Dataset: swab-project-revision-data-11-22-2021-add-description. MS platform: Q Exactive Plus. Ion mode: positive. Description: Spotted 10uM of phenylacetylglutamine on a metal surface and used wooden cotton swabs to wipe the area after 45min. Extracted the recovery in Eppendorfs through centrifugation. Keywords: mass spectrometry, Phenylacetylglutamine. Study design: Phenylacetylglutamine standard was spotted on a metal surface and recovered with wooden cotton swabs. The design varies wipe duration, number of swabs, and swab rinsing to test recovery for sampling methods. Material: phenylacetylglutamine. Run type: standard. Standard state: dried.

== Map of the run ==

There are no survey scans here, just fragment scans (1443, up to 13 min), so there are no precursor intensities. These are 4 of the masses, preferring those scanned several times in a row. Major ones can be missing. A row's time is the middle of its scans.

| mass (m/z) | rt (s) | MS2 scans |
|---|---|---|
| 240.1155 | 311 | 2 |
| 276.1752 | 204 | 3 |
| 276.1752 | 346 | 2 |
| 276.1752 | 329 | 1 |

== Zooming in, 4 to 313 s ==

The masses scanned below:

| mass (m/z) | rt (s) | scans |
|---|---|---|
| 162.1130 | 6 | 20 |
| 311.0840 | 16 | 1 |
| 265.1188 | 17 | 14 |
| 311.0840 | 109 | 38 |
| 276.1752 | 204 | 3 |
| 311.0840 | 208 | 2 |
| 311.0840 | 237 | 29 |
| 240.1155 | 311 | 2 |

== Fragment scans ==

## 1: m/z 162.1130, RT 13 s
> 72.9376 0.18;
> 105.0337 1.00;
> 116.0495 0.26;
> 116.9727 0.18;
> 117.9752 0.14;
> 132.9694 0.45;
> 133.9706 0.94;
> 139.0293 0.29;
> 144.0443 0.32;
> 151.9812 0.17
The ion is C7H16NO3+. This scan alone may not settle the call.

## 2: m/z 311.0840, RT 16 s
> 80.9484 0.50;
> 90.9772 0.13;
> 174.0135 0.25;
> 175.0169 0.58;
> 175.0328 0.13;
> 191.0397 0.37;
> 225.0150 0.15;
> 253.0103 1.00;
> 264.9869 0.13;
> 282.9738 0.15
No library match. No confident formula.

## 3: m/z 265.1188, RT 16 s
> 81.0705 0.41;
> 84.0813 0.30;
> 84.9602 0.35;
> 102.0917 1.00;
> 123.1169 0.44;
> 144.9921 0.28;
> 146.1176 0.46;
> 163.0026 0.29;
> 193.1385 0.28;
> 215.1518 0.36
C13H16N2O4, seen as [M+H]+; assigned to Phenylacetylglutamine, NC(=O)CCC(NC(=O)Cc1ccccc1)C(=O)O. Confidence 0.93. Likely class: Carboxylic acids and derivatives. This scan alone may not settle the call.
Peaks:
123.1169 = C9H15+
102.0917 = C5H12NO+
84.0813 = C5H10N+
81.0705 = C6H9+
Structure candidates for C13H16N2O4 [M+H]+, most likely first:
Phenylacetylglutamine, NC(=O)CCC(NC(=O)Cc1ccccc1)C(=O)O 93%
not listed 7%

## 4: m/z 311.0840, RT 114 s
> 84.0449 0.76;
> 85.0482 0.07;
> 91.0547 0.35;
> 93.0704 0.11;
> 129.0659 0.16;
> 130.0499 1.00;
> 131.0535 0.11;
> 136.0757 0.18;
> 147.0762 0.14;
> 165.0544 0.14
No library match. No confident formula. Fragments with one fitting formula: 147.0762 C5H11N2O3+, 130.0499 C5H8NO3+, 129.0659 C5H9N2O2+, 93.0704 C7H9+, 91.0547 C7H7+, 84.0449 C4H6NO+. Commonly read as 91.0547 (benzyl or tropylium), 84.0449 (glutamate or glutamine fragment), though other structures fit.

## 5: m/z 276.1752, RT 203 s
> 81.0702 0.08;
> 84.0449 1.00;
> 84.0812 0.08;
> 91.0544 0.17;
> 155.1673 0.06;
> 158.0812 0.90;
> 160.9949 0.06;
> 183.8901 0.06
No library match. No confident formula. Fragments with one fitting formula: 91.0544 C7H7+, 84.0812 C5H10N+, 84.0449 C4H6NO+, 81.0702 C6H9+. Commonly read as 91.0544 (benzyl or tropylium), 84.0449 (glutamate or glutamine fragment), though other structures fit.

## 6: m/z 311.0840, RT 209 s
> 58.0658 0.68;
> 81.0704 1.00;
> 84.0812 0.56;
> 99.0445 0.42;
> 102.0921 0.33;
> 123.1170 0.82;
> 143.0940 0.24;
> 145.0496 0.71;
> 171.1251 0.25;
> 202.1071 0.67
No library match. No confident formula. Fragments with one fitting formula: 145.0496 C6H9O4+, 99.0445 C5H7O2+, 84.0812 C5H10N+. Commonly read as 84.0812 (lysine or pipecolate immonium), though other structures fit.

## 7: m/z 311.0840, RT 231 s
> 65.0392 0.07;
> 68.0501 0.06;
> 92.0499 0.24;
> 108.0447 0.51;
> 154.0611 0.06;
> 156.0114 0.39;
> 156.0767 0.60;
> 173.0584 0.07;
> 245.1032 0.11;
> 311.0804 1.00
Likely Sulfadimethoxine, COc1cc(NS(=O)(=O)c2ccc(N)cc2)nc(OC)n1 or a close isomer (C12H14N4O4S, [M+H]+). Confidence 0.78.
Peaks:
311.0804 = C12H15N4O4S+ (precursor)
245.1032 = C12H13N4O2+ loss of H2O2S
173.0584 = C9H7N3O+•
156.0767 = C6H10N3O2+
156.0114 = C6H6NO2S+
154.0611 = C6H8N3O2+
108.0447 = C6H6NO+
92.0499 = C6H6N+
68.0501 = C4H6N+
65.0392 = C5H5+
Structure candidates for C12H14N4O4S [M+H]+, most likely first:
Sulfadimethoxine, COc1cc(NS(=O)(=O)c2ccc(N)cc2)nc(OC)n1 37%
Sulfadoxine, COc1ncnc(NS(=O)(=O)c2ccc(N)cc2)c1OC 11%
sulphamoprine, COc1cc(OC)nc(NS(=O)(=O)c2ccc(N)cc2)n1 4%
not listed 48%

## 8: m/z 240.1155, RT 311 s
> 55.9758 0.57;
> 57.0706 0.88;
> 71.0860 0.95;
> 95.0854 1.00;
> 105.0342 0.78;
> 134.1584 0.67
Ion formula probably C13H19ClNO+. Confidence 0.66.
Peaks:
105.0342 = C7H5O+
95.0854 = C7H11+
71.0860 = C5H11+
57.0706 = C4H9+

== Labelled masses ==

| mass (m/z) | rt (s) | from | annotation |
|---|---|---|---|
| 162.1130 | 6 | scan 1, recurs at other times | probably C7H16NO3+ (perhaps background, or a peak's tail) |
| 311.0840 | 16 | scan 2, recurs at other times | unknown (perhaps background, or a peak's tail) |
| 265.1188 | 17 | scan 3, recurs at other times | likely Phenylacetylglutamine, C13H16N2O4 [M+H]+ (perhaps background, or a peak's tail) |
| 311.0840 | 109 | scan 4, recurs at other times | unknown (perhaps background, or a peak's tail) |
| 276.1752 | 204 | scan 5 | unknown |
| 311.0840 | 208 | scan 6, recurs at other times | unknown (perhaps background, or a peak's tail) |
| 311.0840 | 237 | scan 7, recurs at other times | likely Sulfadimethoxine or an isomer, C12H14N4O4S [M+H]+, often an added standard (perhaps background, or a peak's tail) |
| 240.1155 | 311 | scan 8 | tentatively C13H19ClNO+ |